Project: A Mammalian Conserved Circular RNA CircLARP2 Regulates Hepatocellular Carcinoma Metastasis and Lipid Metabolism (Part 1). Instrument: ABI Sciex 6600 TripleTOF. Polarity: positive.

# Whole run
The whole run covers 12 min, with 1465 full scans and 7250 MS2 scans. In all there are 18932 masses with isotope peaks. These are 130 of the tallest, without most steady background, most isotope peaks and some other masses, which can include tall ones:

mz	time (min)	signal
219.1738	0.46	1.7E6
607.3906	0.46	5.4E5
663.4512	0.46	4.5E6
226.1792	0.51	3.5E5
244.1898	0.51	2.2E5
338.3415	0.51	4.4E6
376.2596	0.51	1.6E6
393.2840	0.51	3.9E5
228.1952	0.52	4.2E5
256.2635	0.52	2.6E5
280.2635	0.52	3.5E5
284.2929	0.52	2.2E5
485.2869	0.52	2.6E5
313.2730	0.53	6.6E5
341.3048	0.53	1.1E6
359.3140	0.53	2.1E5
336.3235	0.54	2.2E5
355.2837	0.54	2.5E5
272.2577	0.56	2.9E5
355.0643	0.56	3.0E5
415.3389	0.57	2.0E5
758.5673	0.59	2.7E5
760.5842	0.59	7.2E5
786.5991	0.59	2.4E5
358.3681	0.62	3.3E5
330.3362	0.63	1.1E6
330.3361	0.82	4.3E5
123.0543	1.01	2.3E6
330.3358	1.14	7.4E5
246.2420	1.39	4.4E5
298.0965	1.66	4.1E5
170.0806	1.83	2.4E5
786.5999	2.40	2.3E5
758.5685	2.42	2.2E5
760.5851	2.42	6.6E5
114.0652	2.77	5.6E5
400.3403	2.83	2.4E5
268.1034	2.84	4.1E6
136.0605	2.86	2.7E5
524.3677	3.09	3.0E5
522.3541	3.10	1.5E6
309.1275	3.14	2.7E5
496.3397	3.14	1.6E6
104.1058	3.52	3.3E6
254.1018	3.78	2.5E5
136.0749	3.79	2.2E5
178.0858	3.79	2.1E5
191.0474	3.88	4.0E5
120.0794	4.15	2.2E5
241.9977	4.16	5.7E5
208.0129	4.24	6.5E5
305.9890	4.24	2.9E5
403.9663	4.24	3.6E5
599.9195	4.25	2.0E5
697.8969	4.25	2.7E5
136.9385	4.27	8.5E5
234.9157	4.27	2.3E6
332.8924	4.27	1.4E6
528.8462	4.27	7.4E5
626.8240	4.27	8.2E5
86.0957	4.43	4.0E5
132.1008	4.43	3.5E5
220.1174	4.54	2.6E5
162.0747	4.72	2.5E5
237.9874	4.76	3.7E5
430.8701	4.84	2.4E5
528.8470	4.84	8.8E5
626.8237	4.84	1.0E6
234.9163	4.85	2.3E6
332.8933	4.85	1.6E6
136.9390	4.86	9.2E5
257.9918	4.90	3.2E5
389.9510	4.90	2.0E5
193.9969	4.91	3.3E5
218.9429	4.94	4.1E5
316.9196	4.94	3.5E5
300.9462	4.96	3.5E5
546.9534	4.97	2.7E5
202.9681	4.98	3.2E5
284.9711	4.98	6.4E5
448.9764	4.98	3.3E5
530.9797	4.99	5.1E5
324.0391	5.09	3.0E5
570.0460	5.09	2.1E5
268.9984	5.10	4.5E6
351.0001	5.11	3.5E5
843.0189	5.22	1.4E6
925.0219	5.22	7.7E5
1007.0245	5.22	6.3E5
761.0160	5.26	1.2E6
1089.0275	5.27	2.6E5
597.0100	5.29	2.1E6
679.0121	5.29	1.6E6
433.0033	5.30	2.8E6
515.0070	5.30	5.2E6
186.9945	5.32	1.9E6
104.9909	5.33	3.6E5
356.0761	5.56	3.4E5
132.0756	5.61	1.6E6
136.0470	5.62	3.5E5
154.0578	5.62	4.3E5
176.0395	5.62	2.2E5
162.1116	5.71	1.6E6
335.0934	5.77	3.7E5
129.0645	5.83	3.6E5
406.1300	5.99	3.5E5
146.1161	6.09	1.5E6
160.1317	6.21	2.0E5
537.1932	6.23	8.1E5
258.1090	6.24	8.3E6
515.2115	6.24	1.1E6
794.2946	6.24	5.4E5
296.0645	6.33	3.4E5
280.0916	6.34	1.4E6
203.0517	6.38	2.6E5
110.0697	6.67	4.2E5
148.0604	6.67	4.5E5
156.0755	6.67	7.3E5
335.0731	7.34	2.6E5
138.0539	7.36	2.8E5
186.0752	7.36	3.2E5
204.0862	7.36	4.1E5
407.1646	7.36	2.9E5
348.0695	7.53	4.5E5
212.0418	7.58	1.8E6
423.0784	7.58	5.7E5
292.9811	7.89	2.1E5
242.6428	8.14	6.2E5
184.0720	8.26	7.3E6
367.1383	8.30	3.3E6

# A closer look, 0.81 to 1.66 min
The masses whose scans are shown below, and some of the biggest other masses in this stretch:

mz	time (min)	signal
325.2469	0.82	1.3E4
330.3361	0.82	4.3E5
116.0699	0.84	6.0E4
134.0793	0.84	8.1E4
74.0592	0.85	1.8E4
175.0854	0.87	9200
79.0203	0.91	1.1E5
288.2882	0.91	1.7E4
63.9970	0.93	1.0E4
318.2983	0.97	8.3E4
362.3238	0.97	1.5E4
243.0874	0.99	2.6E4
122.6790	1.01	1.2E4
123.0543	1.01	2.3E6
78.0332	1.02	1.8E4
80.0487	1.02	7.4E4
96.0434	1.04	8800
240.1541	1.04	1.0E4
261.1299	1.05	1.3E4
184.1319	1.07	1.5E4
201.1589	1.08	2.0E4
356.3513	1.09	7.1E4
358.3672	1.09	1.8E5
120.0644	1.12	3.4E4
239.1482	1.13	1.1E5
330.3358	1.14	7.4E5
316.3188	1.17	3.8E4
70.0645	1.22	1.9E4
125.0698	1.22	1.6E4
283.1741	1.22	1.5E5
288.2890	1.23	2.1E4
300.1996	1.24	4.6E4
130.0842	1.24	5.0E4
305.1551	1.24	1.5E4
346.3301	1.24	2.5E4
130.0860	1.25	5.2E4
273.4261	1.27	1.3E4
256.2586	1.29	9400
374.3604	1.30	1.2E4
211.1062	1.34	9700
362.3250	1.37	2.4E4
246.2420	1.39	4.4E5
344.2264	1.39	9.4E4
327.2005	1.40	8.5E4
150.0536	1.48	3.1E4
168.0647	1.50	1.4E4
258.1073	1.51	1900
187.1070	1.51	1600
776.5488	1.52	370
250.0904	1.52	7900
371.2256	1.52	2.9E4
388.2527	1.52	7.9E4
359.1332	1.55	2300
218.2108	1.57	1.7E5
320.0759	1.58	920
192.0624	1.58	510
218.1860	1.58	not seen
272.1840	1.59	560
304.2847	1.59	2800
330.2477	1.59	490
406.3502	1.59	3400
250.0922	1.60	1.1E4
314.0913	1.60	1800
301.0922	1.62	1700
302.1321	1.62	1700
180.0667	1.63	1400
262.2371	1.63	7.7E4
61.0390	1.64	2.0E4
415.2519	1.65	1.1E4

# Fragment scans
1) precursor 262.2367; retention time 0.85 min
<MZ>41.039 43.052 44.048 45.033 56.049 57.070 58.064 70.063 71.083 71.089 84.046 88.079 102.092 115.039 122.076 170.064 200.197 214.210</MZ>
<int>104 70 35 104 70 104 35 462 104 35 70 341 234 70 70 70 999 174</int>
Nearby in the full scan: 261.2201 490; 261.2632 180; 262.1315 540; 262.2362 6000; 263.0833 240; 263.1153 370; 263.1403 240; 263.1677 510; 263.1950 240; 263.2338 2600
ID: Composition C14H32NO3+; not identified further. This scan alone may not settle the call. Some main peaks are unassigned, so the spectrum may be mixed.

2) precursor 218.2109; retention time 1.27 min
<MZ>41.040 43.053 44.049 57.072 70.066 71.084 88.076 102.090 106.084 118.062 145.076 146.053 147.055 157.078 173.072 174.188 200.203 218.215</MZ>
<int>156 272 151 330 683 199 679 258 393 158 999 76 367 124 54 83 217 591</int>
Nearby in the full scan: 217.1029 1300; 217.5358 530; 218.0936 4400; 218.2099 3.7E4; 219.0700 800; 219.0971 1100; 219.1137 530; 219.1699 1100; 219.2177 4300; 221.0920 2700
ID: Fragments with one fitting formula: 88.076 C4H10NO+, 71.084 C5H11+, 44.049 C2H6N+, 43.053 C3H7+.

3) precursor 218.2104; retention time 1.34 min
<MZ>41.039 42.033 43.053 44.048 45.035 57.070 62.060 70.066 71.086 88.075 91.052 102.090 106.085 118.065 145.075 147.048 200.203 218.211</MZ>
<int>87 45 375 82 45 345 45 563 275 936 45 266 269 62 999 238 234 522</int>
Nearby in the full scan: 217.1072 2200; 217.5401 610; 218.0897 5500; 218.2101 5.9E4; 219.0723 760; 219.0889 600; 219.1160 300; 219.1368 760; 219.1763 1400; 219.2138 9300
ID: Likely formula C12H27NO2 ([M+H]+, ion C12H28NO2+). Likely class: Organonitrogen compounds.
Assigned peaks:
41.039 C3H5+
42.033 C2H4N+
43.053 C3H7+
44.048 C2H6N+
57.070 C4H9+
62.060 C2H8NO+
70.066 C4H8N+
71.086 C5H11+
88.075 C4H10NO+
102.090 C5H12NO+
106.085 C4H12NO2+
218.211 C12H28NO2+ (precursor)
Candidates, with the chance of each:
2-[2-hydroxyethyl(octyl)amino]ethanol, CCCCCCCCN(CCO)CCO as [M+H]+: 0.48
Dodecanoic acid, CCCCCCCCCCCC(=O)O as [M+NH4]+: 0.07
something else: 0.45

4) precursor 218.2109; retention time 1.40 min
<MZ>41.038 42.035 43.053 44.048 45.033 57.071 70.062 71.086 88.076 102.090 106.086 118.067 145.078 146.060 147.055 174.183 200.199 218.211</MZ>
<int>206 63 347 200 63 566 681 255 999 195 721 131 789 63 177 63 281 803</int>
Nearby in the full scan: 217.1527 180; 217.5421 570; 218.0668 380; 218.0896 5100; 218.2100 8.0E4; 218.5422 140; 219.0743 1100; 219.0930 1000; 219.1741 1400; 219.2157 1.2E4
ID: Likely formula C12H27NO2 ([M+H]+, ion C12H28NO2+). Likely class: Organonitrogen compounds.
Assigned peaks:
41.038 C3H5+
42.035 C2H4N+
44.048 C2H6N+
45.033 C2H5O+
57.071 C4H9+
71.086 C5H11+
88.076 C4H10NO+
106.086 C4H12NO2+
200.199 C12H26NO+
218.211 C12H28NO2+ (precursor)
Candidates, with the chance of each:
2-[2-hydroxyethyl(octyl)amino]ethanol, CCCCCCCCN(CCO)CCO as [M+H]+: 0.48
Dodecanoic acid, CCCCCCCCCCCC(=O)O as [M+NH4]+: 0.07
something else: 0.45

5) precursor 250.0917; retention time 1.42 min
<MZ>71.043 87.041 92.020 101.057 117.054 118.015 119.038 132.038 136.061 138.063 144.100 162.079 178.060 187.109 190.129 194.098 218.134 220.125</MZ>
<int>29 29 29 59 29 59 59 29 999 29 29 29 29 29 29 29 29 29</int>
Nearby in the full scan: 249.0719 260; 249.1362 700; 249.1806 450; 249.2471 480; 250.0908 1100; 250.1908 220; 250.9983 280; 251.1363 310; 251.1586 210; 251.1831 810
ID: Likely formula C10H11N5O3 ([M+H]+, ion C10H12N5O3+). This scan alone may not settle the call. The spectrum may be mixed.
Assigned peaks:
136.061 C5H6N5+
Candidates for C10H11N5O3 [M+H]+, with the chance of each:
Nc1ncnc2c1ncn2C1OC(CO)C=C1O: 0.09
Nc1ncnc2c1ncn2C1C=C(O)C(CO)O1 (in silico): 0.05
Nc1ncnc2c1ncn2C1OC(CO)C2OC21: 0.03
something else: 0.83

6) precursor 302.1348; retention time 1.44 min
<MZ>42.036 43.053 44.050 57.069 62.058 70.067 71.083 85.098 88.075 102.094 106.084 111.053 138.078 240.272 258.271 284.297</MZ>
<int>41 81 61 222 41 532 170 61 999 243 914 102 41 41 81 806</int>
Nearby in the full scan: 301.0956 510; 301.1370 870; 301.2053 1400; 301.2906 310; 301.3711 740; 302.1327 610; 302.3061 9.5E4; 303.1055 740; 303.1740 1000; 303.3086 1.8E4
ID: Fragments with one fitting formula: 88.075 C4H10NO+, 57.069 C4H9+, 44.050 C2H6N+, 43.053 C3H7+. The spectrum may be mixed.

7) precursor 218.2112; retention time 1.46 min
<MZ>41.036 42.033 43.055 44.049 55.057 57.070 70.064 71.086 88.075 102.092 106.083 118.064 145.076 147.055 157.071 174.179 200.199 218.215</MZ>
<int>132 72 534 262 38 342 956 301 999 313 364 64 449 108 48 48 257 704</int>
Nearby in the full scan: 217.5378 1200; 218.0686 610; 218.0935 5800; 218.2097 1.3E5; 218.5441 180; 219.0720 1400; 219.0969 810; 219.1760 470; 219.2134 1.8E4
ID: Ranked ion formulas (unconfirmed): C12H28NO2+ 0.84. Assuming C12H28NO2+: assigned ions: 102.092 C5H12NO+, 88.075 C4H10NO+, 71.086 C5H11+, 70.064 C4H8N+, 57.070 C4H9+, 44.049 C2H6N+, 43.055 C3H7+, 42.033 C2H4N+.

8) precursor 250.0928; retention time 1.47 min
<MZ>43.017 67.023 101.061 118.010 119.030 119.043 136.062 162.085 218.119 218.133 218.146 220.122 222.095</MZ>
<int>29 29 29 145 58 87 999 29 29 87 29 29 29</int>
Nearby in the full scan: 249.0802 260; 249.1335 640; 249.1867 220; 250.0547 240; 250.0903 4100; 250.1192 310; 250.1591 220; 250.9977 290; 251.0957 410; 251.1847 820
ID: Likely formula C10H11N5O3 ([M+H]+, ion C10H12N5O3+). This scan alone may not settle the call.
Assigned peaks:
136.062 C5H6N5+
Candidates for C10H11N5O3 [M+H]+, with the chance of each:
Nc1ncnc2c1ncn2C1OC(CO)C=C1O: 0.09
Nc1ncnc2c1ncn2C1C=C(O)C(CO)O1 (in silico): 0.05
Nc1ncnc2c1ncn2C1OC(CO)C2OC21: 0.03
something else: 0.83

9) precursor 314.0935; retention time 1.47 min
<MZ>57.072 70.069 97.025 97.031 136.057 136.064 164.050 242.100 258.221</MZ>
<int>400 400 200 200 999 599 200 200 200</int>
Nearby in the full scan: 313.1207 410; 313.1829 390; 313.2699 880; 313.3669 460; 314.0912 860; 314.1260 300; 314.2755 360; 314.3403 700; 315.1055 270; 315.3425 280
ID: Tentative composition C11H16N5O4S+. This scan alone may not settle the call. The spectrum may be mixed.

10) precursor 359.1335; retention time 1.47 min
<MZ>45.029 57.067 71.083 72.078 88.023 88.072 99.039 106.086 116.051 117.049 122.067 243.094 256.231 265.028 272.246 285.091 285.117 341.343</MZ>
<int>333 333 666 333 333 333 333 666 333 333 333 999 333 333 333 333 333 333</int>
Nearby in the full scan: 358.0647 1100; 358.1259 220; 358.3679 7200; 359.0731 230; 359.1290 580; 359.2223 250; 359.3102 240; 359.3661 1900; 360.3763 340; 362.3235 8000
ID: Tentative composition C17H19N4O5+. This scan alone may not settle the call.

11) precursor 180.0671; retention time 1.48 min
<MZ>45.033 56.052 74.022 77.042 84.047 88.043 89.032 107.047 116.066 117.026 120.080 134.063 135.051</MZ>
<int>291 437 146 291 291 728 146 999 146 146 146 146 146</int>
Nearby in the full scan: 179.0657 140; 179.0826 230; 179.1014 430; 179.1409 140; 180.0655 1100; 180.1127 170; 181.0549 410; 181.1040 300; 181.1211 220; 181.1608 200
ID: Composition C6H14NO3S+; not identified further. This scan alone may not settle the call. Some main peaks are unassigned, so the spectrum may be mixed.

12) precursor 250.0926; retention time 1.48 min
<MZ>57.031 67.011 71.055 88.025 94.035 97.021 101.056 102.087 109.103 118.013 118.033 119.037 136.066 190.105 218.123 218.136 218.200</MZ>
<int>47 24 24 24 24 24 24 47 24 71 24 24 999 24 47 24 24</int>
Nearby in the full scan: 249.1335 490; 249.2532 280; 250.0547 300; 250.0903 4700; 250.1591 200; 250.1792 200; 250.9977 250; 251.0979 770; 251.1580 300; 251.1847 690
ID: Composition C10H12N5O3+; not identified further. This scan alone may not settle the call. Some main peaks are unassigned, so the spectrum may be mixed.

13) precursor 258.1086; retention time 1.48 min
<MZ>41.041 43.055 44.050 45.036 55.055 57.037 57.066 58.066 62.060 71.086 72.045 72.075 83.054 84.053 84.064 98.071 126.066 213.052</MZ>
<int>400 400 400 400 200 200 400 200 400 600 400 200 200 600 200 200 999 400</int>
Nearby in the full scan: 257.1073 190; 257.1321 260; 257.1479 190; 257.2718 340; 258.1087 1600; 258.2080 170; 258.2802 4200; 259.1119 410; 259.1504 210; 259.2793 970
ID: Losses from the precursor: C2H7N to 213.052, C5H8O4 to 126.066. Fragments with one fitting formula: 72.045 C3H6NO+, 71.086 C5H11+, 62.060 C2H8NO+, 58.066 C3H8N+, 55.055 C4H7+, 44.050 C2H6N+, 43.055 C3H7+. The spectrum may be mixed.

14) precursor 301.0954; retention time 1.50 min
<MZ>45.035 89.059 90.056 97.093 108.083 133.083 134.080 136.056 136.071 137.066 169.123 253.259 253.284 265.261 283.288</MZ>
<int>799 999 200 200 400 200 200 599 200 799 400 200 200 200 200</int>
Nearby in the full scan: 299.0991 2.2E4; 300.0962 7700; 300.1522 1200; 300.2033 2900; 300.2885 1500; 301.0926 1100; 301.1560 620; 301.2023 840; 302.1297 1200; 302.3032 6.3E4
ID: Fragments with one fitting formula: 169.123 C10H17O2+, 134.080 C5H12NO3+, 90.056 C3H8NO2+, 89.059 C4H9O2+. The spectrum may be mixed.

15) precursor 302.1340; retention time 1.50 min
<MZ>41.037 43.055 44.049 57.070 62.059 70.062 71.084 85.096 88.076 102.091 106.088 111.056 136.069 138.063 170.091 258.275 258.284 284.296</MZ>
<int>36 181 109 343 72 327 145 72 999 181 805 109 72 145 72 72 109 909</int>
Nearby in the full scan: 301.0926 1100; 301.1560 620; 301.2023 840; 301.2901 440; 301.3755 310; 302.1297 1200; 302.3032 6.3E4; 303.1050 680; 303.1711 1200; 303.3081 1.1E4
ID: Tentative composition C12H20N3O6+. The call may need more than this one scan.
Assigned peaks:
43.055 C3H7+
44.049 C2H6N+
57.070 C4H9+
62.059 C2H8NO+
71.084 C5H11+
88.076 C4H10NO+
102.091 C5H12NO+
111.056 C5H7N2O+
170.091 C7H12N3O2+
Candidates for C12H19N3O6 [M+H]+, with the chance of each:
Glypromate, NCC(=O)N1CCCC1C(=O)NC(CCC(=O)O)C(=O)O: 0.22
something else: 0.78

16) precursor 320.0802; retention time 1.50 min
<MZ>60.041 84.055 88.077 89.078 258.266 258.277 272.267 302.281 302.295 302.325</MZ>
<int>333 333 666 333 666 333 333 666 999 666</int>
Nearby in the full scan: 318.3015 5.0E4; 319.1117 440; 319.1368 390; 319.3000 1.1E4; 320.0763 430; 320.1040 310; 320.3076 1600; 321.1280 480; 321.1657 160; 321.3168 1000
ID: Composition C11H15N5NaO3S+; not identified further. Another ion of the same compound would help confirm this. Some main peaks are unassigned, so the spectrum may be mixed.

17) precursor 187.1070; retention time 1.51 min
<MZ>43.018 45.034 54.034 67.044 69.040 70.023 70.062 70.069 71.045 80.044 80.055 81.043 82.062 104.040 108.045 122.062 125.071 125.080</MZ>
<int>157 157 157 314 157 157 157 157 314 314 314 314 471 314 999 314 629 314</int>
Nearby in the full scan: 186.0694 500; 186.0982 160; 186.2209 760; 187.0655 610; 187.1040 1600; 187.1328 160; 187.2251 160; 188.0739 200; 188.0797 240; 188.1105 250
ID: Tentative composition C8H15N2O3+.

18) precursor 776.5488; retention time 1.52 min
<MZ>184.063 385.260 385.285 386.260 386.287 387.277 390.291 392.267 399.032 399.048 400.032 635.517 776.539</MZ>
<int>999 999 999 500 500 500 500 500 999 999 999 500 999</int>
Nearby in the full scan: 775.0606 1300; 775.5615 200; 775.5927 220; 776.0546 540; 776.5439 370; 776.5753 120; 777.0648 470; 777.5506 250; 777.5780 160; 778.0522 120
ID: Tentative composition C45H77NO7P+. What was isolated is the M+2 isotope of that ion. The spectrum may be mixed.

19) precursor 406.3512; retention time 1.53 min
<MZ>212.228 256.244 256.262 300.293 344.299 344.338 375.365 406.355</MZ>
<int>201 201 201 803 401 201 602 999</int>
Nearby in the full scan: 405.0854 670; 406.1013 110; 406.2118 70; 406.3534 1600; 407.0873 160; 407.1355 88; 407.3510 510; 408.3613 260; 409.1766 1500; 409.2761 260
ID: Tentative composition C22H48NO5+. This scan alone may not settle the call.

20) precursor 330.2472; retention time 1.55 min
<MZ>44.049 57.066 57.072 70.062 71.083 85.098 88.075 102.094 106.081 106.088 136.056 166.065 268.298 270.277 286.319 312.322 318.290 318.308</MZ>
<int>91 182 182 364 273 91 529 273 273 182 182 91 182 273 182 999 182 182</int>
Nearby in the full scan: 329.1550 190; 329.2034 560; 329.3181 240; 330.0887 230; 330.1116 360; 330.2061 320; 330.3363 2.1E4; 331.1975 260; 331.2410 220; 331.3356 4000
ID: Fragments with one fitting formula: 88.075 C4H10NO+, 44.049 C2H6N+. The spectrum may be mixed.

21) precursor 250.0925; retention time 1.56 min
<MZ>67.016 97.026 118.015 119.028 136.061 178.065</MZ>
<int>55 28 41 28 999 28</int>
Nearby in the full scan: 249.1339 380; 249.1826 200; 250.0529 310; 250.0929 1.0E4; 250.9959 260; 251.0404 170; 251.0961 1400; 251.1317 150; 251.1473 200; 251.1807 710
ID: Composition C10H12N5O3+; not identified further.
Assigned peaks:
136.061 C5H6N5+

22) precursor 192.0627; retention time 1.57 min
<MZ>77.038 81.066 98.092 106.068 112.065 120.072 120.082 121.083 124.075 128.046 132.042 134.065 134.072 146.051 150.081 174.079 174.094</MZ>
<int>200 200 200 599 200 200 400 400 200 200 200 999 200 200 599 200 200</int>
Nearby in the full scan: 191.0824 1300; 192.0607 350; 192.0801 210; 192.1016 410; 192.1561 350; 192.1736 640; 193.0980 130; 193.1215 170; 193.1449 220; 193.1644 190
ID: Fragments with one fitting formula: 120.082 C8H10N+. The spectrum may be mixed.

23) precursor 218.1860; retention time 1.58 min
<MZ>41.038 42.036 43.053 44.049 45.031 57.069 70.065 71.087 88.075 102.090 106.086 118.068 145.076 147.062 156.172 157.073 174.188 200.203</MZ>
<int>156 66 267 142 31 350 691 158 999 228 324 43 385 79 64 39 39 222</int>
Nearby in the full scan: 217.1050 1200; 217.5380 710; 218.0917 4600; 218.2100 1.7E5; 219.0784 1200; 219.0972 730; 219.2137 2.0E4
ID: Fragments with one fitting formula: 106.086 C4H12NO2+, 88.075 C4H10NO+, 71.087 C5H11+, 70.065 C4H8N+, 57.069 C4H9+, 44.049 C2H6N+, 43.053 C3H7+, 41.038 C3H5+.

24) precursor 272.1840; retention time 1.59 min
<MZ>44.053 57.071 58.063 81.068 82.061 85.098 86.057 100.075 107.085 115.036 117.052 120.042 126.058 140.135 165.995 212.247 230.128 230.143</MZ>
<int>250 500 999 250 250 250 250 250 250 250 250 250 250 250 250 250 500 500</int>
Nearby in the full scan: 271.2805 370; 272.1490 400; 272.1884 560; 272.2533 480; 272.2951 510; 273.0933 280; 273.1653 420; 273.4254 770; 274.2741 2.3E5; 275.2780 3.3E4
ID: Tentative composition C14H26NO4+. This scan alone may not settle the call. Some main peaks are unassigned, so the spectrum may be mixed.

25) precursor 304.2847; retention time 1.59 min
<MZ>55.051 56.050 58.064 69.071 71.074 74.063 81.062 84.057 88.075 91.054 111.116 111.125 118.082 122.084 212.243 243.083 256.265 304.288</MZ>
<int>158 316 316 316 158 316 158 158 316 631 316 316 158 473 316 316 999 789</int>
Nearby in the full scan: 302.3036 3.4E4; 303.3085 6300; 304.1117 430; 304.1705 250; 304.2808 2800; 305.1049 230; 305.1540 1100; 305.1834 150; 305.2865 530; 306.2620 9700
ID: Fragments with one fitting formula: 88.075 C4H10NO+, 69.071 C5H9+, 58.064 C3H8N+, 56.050 C3H6N+.

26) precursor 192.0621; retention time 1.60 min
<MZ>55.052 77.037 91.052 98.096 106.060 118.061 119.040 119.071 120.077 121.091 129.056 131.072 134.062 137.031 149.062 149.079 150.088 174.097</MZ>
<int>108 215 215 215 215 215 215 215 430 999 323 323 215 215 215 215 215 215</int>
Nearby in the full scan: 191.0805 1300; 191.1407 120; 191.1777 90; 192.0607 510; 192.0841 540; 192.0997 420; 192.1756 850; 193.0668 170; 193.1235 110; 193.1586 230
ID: Unassigned. The spectrum may be mixed.

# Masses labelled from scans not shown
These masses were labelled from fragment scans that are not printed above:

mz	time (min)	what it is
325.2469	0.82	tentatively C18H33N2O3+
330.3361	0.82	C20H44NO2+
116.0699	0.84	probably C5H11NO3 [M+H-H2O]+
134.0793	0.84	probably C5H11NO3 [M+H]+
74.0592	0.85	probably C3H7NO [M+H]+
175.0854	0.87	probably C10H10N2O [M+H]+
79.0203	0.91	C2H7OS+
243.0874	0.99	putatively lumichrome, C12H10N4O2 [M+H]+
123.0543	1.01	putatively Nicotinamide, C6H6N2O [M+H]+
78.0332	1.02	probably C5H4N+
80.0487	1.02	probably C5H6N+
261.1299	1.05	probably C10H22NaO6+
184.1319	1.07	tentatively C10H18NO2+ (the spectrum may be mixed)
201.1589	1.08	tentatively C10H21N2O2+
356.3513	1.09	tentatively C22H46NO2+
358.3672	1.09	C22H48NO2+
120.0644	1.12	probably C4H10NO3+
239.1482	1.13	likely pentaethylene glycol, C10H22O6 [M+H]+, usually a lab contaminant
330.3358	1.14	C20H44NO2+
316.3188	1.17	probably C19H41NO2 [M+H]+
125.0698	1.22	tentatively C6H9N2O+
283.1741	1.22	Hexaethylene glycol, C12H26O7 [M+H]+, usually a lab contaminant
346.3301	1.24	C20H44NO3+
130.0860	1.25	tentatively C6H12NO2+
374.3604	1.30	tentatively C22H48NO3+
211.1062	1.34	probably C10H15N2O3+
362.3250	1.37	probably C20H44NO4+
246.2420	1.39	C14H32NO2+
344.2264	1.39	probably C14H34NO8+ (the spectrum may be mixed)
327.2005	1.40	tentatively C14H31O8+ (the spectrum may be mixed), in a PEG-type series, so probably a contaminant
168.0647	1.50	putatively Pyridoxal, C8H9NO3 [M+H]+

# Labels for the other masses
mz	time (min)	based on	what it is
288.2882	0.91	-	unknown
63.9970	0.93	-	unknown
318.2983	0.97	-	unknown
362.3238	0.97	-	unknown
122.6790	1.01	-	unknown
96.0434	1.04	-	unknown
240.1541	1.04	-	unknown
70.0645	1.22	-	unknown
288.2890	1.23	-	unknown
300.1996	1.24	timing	probably [M+NH4]+ of the molecule that gives 283.1741 (Hexaethylene glycol), usually a lab contaminant
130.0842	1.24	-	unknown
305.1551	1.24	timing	probably [M+Na]+ of the molecule that gives 283.1741 (Hexaethylene glycol), usually a lab contaminant
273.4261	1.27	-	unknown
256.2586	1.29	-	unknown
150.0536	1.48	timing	probably [M+H-H2O]+ of the molecule that gives 168.0647 (putatively Pyridoxal)
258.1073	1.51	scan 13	unknown
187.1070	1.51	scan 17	tentatively C8H15N2O3+
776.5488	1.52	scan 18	perhaps an isotope peak of C45H77NO7P+
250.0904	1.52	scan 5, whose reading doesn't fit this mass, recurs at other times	unknown (perhaps background, or a peak's tail)
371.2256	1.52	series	likely a PEG-type polymer or detergent, one of a series 44.026 Da apart in neutral mass
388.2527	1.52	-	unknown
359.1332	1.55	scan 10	tentatively C17H19N4O5+
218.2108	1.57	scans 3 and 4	probably C12H27NO2 [M+H]+
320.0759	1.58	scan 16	probably C11H15N5NaO3S+ (the spectrum may be mixed)
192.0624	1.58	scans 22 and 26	unknown
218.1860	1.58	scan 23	unknown
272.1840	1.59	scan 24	tentatively C14H26NO4+ (the spectrum may be mixed)
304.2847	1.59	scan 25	unknown
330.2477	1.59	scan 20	unknown
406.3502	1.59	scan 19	tentatively C22H48NO5+
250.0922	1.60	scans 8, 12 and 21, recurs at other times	probably C10H11N5O3 [M+H]+ (perhaps background, or a peak's tail)
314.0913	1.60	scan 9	tentatively C11H16N5O4S+ (the spectrum may be mixed)
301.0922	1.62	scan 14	unknown
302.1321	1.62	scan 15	tentatively C12H20N3O6+
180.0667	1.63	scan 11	probably C6H14NO3S+ (the spectrum may be mixed)
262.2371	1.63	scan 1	probably C14H32NO3+ (the spectrum may be mixed)
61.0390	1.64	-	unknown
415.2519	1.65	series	likely a PEG-type polymer or detergent, one of a series 44.026 Da apart in neutral mass

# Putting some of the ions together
- At 1.22 min, 3 masses probably come from one molecule, Hexaethylene glycol (C12H26O7), usually a lab contaminant: 283.1741 [M+H]+, 305.1551 [M+Na]+ and 300.1996 [M+NH4]+.
- At 1.50 min, 2 masses probably come from one molecule, putatively Pyridoxal (C8H9NO3): 168.0647 [M+H]+ and 150.0536 [M+H-H2O]+.